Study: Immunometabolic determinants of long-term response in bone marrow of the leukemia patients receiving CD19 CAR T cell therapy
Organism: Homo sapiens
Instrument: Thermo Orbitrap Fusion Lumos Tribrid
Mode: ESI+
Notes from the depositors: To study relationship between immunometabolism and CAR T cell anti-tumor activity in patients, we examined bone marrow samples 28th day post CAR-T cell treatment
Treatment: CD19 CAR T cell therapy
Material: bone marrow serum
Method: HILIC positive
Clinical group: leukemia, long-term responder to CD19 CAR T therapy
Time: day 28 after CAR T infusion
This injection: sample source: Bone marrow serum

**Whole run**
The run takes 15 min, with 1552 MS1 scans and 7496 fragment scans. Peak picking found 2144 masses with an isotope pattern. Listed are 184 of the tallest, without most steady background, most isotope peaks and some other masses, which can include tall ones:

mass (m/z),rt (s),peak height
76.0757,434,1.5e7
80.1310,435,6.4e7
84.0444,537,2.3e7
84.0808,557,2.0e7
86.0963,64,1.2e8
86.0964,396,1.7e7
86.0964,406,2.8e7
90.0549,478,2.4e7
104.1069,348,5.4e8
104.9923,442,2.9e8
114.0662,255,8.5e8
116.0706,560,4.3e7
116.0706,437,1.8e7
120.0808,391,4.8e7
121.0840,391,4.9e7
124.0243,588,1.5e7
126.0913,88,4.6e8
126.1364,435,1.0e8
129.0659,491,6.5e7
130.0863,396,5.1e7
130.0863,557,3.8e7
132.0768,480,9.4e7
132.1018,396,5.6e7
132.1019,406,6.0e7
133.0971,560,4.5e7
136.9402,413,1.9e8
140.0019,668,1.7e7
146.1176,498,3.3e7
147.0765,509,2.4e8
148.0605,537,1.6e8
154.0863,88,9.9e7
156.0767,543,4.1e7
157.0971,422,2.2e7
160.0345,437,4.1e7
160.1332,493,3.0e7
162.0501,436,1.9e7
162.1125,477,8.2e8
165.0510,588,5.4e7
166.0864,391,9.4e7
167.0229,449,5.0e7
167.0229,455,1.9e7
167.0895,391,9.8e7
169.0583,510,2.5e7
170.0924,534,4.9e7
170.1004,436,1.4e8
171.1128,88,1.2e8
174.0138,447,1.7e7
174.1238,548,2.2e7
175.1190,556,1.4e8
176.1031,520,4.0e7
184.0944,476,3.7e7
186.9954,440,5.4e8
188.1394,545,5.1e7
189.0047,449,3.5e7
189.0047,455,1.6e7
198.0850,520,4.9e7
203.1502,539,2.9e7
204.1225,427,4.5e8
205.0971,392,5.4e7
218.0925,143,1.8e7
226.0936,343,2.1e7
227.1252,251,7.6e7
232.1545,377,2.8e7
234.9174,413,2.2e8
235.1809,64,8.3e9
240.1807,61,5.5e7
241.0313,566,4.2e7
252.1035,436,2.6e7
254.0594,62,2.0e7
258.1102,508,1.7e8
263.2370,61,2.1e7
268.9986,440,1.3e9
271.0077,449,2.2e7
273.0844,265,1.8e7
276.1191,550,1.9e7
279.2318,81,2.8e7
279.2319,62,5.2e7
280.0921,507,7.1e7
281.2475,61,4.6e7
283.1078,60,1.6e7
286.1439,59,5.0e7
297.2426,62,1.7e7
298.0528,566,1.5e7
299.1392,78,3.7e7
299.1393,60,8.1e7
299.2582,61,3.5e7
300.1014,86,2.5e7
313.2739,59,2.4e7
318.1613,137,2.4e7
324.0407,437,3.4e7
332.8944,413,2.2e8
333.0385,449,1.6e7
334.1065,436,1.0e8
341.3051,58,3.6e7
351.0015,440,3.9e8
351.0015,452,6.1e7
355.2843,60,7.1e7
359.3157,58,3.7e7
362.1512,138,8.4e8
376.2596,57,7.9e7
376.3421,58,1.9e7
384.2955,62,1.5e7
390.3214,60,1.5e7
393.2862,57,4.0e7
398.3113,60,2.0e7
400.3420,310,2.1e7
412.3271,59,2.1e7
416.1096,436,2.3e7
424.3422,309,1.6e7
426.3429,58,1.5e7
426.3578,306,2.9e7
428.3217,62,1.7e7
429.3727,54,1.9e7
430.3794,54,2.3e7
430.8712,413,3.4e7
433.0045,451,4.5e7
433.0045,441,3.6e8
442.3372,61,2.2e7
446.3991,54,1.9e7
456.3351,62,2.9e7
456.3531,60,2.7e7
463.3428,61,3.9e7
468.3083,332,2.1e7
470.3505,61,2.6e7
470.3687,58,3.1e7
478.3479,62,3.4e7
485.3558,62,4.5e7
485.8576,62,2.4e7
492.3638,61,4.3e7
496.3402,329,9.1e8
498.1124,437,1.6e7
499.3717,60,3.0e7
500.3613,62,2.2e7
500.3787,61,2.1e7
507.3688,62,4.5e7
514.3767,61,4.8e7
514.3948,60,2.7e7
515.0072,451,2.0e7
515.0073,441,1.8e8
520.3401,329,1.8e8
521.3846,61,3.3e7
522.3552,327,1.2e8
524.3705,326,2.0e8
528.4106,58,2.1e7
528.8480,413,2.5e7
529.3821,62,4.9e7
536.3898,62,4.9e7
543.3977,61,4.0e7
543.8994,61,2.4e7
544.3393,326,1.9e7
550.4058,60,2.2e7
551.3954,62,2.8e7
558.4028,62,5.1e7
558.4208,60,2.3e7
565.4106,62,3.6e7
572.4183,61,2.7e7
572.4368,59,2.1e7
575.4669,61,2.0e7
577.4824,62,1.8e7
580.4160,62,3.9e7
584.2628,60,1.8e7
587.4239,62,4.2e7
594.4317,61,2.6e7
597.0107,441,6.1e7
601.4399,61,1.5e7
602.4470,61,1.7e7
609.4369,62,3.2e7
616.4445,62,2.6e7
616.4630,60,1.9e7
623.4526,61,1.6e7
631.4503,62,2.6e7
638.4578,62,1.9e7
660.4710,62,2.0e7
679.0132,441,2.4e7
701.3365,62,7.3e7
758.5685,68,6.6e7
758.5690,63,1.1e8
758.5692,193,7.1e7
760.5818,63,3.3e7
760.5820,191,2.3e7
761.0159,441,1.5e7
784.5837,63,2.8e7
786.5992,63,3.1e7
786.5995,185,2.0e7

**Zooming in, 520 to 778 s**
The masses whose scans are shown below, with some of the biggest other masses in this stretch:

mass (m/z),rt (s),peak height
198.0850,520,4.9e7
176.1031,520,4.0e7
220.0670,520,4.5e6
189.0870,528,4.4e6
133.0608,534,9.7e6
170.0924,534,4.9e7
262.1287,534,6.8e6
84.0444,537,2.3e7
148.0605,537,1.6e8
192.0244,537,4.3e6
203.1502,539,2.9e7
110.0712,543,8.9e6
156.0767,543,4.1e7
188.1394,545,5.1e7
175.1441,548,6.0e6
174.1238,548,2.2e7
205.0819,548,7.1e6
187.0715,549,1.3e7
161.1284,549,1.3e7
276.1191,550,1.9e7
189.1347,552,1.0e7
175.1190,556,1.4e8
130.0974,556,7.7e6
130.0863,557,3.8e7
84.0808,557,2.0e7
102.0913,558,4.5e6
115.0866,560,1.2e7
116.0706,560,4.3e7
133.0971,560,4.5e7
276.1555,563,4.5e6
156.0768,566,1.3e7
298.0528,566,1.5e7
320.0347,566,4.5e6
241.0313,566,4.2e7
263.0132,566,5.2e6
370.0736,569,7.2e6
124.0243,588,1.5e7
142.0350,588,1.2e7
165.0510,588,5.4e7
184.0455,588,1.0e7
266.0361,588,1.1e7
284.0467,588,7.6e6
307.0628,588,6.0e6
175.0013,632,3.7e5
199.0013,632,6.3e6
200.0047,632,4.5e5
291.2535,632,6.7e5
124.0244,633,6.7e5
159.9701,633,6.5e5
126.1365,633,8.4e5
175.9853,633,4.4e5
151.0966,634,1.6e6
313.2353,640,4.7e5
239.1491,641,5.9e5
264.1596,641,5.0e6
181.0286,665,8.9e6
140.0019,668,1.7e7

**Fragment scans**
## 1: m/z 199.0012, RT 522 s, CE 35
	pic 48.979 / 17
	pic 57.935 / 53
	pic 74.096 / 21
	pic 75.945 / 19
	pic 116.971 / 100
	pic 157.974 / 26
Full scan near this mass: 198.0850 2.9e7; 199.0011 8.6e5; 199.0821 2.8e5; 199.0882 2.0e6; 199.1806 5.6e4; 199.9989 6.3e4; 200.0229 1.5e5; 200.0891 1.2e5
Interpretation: Reads as inorganic or metal-containing ion. (p = 0.80) The spectrum may be mixed.

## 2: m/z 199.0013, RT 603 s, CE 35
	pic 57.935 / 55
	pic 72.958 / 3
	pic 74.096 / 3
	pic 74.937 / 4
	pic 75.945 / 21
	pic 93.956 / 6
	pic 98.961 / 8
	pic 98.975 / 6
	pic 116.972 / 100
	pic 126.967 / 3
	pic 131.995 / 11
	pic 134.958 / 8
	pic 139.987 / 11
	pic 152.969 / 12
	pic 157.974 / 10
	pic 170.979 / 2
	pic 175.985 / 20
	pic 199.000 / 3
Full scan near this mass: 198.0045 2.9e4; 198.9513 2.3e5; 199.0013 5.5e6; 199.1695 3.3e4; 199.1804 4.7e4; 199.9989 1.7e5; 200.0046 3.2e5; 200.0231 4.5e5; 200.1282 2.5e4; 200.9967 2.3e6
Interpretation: Reads as inorganic or metal-containing ion. (p = 0.80)

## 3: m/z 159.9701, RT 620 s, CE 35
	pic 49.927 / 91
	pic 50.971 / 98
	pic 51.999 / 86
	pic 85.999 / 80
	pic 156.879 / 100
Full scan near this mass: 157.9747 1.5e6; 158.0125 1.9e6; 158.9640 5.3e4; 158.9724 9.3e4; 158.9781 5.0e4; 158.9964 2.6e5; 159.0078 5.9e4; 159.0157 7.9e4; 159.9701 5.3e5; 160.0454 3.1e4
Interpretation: Reads as inorganic or metal-containing ion. (p = 0.65)

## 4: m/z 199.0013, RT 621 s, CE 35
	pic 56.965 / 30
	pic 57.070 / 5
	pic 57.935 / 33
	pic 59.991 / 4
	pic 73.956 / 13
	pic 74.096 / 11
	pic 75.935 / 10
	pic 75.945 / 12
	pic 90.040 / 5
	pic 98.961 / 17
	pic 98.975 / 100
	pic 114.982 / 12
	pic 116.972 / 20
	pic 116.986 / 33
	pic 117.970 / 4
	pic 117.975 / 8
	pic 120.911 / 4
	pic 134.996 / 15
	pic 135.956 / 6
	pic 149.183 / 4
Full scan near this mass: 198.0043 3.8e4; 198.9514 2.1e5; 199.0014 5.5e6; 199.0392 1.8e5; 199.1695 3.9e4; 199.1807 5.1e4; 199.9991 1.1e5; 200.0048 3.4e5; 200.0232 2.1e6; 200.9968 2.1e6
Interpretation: Reads as inorganic or metal-containing ion. (p = 0.80)

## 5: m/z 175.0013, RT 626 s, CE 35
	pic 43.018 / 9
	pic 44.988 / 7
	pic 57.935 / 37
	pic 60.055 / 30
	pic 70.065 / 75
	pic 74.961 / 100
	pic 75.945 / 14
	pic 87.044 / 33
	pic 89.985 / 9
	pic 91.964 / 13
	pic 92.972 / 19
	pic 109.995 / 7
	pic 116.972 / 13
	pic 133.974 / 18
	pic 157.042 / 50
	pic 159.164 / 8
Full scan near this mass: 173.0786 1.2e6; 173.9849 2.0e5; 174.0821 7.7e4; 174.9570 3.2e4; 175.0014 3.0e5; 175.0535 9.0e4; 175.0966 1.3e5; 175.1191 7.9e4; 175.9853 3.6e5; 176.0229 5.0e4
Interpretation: No formula scored well. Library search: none. The spectrum may be mixed.

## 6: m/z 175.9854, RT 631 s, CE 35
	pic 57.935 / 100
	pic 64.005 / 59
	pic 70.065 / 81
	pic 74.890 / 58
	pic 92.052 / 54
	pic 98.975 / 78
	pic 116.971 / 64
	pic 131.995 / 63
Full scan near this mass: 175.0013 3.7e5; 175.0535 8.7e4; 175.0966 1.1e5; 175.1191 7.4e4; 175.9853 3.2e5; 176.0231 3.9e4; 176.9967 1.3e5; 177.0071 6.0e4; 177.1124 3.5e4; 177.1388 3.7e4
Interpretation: Reads as inorganic or metal-containing ion. This scan alone may not settle the call. (p = 0.78)

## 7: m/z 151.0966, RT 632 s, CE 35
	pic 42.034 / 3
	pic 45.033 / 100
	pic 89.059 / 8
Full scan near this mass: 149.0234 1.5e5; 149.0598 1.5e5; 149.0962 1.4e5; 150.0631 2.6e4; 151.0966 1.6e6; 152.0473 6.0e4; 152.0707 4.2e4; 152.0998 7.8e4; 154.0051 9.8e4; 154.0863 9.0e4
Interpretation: [M+H]+ of C6H14O4, probably Triethylene glycol, OCCOCCOCCO. (p = 0.77). Likely class: Organooxygen compounds.
Fragment ions:
- 89.059: C4H9O2+ (piece *CCOCCO)
- 45.033: C2H5O+
Structure candidates for C6H14O4 [M+H]+, most likely first:
- Triethylene glycol, OCCOCCOCCO (77%)
- none of these (23%)

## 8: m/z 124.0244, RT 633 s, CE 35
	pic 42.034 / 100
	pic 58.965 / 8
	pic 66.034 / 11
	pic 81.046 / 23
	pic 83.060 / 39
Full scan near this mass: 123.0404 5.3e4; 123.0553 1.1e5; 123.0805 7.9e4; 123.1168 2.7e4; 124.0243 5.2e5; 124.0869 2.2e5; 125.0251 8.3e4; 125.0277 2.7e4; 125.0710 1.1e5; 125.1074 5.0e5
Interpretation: No formula scored well. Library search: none.

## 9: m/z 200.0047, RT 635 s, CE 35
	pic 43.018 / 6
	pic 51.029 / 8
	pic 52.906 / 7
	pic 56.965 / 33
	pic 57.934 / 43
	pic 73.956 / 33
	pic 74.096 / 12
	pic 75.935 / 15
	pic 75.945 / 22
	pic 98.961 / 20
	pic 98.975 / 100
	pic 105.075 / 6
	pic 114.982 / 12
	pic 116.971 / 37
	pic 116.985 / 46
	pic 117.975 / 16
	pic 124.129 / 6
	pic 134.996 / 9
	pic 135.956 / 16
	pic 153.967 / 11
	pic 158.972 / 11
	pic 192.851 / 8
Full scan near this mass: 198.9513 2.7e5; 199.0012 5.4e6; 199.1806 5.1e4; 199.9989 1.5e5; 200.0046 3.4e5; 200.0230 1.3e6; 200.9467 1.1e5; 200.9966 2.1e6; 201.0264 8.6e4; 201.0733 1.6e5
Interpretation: Reads as inorganic or metal-containing ion. (p = 0.80) The spectrum may be mixed.

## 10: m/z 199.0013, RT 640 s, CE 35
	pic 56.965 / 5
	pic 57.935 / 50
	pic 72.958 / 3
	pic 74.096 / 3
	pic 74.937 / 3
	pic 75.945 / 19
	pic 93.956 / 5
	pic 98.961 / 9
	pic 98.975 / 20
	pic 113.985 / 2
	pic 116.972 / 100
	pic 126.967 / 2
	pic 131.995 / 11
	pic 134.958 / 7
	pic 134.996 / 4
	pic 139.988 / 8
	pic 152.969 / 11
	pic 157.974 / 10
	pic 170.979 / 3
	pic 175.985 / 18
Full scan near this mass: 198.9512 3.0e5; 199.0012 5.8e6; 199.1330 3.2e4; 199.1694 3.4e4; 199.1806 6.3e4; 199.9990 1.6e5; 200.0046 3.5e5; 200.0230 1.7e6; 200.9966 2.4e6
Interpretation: Reads as inorganic or metal-containing ion. (p = 0.80)

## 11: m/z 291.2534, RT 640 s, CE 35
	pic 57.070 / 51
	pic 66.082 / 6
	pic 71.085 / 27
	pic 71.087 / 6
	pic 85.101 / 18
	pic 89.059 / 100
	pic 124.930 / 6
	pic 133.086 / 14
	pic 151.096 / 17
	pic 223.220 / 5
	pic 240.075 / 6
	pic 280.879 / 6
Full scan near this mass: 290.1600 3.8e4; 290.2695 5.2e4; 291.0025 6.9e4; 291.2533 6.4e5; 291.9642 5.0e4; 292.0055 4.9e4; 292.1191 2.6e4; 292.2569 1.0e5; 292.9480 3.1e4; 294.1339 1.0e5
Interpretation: Likely 2-[2-(2-decoxyethoxy)ethoxy]ethanol, CCCCCCCCCCOCCOCCOCCO or a close isomer (C16H34O4, [M+H]+). (p = 0.72). Likely class: Organooxygen compounds.
Fragment ions:
- 151.096: C6H15O4+
- 85.101: C6H13+
- 71.085: C5H11+
- 57.070: C4H9+

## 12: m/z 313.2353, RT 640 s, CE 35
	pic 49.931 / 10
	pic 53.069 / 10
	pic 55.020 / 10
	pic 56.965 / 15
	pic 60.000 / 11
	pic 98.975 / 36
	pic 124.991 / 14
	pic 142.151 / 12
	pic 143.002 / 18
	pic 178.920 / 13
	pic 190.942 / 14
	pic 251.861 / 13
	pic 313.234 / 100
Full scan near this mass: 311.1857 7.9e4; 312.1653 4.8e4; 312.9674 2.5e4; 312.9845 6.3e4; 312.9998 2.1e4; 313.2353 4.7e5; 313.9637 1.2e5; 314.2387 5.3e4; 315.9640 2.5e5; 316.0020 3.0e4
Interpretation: Ion formula C16H34NaO4+; adduct and structure open. Another ion of the same compound would help confirm this. Much of the strong signal is not assigned to this ion.

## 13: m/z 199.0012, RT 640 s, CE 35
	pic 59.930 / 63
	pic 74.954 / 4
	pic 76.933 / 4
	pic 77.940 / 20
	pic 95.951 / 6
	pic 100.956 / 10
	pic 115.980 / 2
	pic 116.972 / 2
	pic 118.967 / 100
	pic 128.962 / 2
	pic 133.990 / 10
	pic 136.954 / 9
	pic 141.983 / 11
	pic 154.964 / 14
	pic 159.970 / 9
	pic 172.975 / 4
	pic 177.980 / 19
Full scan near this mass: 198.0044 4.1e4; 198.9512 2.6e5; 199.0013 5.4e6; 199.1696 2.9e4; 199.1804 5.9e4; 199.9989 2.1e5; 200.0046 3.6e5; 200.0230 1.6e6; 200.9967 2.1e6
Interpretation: Reads as inorganic or metal-containing ion. (p = 0.80)

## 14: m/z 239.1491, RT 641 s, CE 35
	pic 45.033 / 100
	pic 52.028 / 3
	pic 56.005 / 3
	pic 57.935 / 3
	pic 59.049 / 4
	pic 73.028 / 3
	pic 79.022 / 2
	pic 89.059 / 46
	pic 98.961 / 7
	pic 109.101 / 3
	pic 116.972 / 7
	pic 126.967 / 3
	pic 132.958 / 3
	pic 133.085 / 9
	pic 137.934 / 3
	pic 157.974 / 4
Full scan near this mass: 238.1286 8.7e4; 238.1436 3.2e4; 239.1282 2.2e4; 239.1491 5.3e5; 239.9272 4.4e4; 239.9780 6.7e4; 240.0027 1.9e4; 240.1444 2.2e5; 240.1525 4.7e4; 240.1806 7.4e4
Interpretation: Likely pentaethylene glycol, OCCOCCOCCOCCOCCO or a close isomer (C10H22O6, [M+H]+). (p = 0.78).
Fragment ions:
- 133.085: C6H13O3+
- 89.059: C4H9O2+
- 45.033: C2H5O+
Structure candidates for C10H22O6 [M+H]+, most likely first:
- pentaethylene glycol, OCCOCCOCCOCCOCCO (48%)
- none of these (52%)

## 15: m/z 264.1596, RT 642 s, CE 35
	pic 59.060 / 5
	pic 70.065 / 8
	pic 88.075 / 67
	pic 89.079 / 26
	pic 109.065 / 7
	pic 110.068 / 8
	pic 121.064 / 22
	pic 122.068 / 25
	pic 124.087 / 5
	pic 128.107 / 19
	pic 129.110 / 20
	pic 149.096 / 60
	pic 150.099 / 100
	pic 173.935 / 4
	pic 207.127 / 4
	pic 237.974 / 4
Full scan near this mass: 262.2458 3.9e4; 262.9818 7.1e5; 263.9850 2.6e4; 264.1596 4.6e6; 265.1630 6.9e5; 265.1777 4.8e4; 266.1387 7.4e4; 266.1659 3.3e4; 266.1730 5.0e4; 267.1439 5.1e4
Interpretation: Likely formula C15H21NO3 ([M+H]+, ion C15H22NO3+). Much of the strong signal is not assigned to this ion.

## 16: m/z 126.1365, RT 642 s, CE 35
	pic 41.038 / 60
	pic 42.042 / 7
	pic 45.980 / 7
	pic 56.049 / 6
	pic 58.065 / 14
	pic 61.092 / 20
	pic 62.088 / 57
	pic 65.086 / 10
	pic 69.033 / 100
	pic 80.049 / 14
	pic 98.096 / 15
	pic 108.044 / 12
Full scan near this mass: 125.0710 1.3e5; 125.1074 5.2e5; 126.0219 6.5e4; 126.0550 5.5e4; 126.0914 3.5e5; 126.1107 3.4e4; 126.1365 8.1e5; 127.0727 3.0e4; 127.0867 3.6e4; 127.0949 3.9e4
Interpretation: No formula scored well. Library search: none.

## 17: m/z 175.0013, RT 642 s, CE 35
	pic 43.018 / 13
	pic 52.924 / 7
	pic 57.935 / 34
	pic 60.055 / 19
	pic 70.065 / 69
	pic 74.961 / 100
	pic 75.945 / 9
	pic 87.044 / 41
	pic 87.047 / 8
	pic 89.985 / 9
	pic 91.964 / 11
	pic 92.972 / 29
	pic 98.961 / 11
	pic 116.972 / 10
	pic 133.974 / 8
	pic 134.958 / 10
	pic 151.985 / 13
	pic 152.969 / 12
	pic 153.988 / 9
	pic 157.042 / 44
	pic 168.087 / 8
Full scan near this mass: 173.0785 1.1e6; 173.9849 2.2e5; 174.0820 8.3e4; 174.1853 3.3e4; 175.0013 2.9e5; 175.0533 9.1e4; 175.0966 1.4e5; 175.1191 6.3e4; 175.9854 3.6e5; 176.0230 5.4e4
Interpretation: No formula scored well. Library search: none. The spectrum may be mixed.

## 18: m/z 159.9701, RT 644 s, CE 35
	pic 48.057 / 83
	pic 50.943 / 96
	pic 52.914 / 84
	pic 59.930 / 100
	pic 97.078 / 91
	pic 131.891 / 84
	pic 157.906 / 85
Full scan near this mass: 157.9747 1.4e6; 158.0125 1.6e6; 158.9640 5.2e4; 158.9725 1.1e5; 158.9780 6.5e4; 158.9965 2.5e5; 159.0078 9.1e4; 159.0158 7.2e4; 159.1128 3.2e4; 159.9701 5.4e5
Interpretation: Reads as inorganic or metal-containing ion. (p = 0.65)

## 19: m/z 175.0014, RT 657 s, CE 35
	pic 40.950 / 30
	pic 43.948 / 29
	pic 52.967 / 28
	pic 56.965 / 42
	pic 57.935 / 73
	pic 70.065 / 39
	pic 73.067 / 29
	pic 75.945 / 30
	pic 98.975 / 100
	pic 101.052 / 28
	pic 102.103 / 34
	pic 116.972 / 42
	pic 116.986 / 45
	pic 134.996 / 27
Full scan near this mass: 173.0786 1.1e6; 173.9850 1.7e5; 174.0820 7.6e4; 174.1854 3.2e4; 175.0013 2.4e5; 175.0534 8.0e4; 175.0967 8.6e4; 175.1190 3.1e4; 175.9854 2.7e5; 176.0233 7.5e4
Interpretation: Reads as inorganic or metal-containing ion. (p = 0.65)

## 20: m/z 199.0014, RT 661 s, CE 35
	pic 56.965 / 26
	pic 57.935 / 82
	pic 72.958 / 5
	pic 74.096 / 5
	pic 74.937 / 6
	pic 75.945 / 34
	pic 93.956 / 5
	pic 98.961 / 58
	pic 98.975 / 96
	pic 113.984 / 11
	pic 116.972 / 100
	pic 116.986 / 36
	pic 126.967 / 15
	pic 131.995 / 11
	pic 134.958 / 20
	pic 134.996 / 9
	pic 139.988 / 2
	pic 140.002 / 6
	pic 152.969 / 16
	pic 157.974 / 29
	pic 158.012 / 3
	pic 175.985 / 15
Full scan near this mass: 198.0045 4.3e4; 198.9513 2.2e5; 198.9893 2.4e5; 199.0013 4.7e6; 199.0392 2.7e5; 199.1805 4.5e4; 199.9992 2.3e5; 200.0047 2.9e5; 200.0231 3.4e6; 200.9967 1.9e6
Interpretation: Reads as inorganic or metal-containing ion. (p = 0.80)

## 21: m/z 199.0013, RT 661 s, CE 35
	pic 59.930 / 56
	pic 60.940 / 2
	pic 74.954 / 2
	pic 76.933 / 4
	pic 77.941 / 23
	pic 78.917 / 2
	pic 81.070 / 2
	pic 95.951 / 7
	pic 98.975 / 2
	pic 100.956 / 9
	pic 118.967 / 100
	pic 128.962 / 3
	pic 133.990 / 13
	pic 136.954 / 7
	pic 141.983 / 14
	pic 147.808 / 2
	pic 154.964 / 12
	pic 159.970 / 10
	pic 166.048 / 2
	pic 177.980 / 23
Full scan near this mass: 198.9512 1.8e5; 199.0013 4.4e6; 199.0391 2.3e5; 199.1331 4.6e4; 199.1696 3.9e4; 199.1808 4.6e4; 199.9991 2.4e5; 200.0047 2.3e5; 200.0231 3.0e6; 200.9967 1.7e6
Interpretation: Reads as inorganic or metal-containing ion. (p = 0.80)

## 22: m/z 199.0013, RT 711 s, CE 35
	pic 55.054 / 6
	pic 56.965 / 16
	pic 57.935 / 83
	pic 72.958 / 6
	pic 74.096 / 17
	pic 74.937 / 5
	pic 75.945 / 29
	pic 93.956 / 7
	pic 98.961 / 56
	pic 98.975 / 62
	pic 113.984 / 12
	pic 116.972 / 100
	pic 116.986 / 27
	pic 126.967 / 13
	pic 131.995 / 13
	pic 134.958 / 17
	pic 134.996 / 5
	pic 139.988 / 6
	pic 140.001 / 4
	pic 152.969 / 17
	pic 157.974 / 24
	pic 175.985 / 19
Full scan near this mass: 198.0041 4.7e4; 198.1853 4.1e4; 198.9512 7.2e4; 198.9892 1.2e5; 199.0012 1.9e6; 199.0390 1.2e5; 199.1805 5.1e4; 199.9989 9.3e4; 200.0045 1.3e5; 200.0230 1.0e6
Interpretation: Reads as inorganic or metal-containing ion. (p = 0.80)

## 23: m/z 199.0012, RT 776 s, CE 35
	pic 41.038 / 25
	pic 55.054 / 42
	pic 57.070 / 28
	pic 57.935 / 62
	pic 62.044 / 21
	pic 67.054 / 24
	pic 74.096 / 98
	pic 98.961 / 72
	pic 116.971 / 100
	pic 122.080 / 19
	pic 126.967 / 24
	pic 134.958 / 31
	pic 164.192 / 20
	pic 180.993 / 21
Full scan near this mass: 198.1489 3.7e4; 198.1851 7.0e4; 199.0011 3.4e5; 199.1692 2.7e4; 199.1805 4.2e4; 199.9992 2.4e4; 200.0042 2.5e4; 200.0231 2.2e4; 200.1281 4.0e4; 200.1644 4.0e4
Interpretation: Reads as inorganic or metal-containing ion. (p = 0.80)

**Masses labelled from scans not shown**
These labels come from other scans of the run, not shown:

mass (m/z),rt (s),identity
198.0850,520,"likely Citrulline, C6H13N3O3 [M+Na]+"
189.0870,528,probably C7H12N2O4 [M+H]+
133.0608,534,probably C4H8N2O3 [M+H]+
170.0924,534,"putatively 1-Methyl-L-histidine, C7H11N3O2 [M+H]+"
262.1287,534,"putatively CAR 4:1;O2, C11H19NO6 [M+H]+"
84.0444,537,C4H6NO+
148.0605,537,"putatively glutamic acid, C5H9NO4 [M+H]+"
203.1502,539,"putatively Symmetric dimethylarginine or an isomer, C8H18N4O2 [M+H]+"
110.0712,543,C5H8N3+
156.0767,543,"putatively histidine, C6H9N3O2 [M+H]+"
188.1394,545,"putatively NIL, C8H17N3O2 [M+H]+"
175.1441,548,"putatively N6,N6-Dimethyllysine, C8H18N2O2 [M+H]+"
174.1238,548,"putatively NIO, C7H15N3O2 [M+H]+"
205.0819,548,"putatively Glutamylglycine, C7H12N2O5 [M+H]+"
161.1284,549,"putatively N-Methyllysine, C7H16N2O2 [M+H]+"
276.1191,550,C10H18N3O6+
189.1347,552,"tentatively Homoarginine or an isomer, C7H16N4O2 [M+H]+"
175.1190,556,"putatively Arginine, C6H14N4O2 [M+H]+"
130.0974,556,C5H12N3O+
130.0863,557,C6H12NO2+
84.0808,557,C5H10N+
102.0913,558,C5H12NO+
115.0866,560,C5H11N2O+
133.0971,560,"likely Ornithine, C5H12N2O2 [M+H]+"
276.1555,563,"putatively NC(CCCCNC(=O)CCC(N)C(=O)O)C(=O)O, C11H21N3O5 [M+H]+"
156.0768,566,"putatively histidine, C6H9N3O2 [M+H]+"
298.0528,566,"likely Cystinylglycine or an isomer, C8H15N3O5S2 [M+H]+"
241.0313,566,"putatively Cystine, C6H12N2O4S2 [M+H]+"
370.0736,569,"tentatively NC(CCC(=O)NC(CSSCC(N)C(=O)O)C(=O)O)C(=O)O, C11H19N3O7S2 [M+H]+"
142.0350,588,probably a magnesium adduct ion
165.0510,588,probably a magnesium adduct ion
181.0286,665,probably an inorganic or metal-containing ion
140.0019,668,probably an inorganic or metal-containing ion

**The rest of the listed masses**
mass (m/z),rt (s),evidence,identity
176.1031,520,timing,probably [M+H]+ of the molecule that gives 198.0850 (likely Citrulline)
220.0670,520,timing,probably [M+2Na-H]+ of the molecule that gives 198.0850 (likely Citrulline)
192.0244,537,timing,probably [M+2Na-H]+ of the molecule that gives 148.0605 (putatively glutamic acid)
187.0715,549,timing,probably [M+H-H2O]+ of the molecule that gives 205.0819 (putatively Glutamylglycine)
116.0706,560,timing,probably [M+H-NH3]+ of the molecule that gives 133.0971 (likely Ornithine)
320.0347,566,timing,probably [M+Na]+ of the molecule that gives 298.0528 (likely Cystinylglycine or an isomer)
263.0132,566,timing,probably [M+Na]+ of the molecule that gives 241.0313 (putatively Cystine)
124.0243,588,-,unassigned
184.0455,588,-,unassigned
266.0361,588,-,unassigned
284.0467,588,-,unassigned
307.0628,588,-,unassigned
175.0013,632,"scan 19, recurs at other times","probably an inorganic or metal-containing ion (perhaps background, or a peak's tail)"
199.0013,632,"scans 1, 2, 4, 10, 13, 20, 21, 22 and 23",probably an inorganic or metal-containing ion
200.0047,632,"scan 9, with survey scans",probably an isotope peak of 199.0013
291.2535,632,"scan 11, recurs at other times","likely 2-[2-(2-decoxyethoxy)ethoxy]ethanol or an isomer, C16H34O4 [M+H]+, usually a lab contaminant (perhaps background, or a peak's tail)"
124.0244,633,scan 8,unassigned
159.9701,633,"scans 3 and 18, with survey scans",probably an isotope peak of 157.9747
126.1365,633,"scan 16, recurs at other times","unassigned (perhaps background, or a peak's tail)"
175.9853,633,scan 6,probably an inorganic or metal-containing ion
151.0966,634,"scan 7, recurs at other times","likely Triethylene glycol, C6H14O4 [M+H]+, usually a lab contaminant (perhaps background, or a peak's tail)"
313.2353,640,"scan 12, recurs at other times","probably C16H34NaO4+ (the spectrum may be mixed) (perhaps background, or a peak's tail)"
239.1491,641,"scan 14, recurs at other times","likely pentaethylene glycol or an isomer, C10H22O6 [M+H]+, usually a lab contaminant (perhaps background, or a peak's tail)"
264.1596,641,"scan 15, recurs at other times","probably C15H21NO3 [M+H]+ (the spectrum may be mixed) (perhaps background, or a peak's tail)"

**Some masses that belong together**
- At 520 s, 3 masses probably come from one molecule, likely Citrulline (C6H13N3O3): 198.0850 [M+Na]+, 176.1031 [M+H]+ and 220.0670 [M+2Na-H]+.
- At 537 s, 2 masses probably come from one molecule, putatively glutamic acid (C5H9NO4): 148.0605 [M+H]+ and 192.0244 [M+2Na-H]+.
- At 548 s, 2 masses probably come from one molecule, putatively Glutamylglycine (C7H12N2O5): 205.0819 [M+H]+ and 187.0715 [M+H-H2O]+.
- At 560 s, 2 masses probably come from one molecule, likely Ornithine (C5H12N2O2): 133.0971 [M+H]+ and 116.0706 [M+H-NH3]+.
- At 566 s, 2 masses probably come from one molecule, likely Cystinylglycine or an isomer (C8H15N3O5S2): 298.0528 [M+H]+ and 320.0347 [M+Na]+.
- At 566 s, 2 masses probably come from one molecule, putatively Cystine (C6H12N2O4S2): 241.0313 [M+H]+ and 263.0132 [M+Na]+.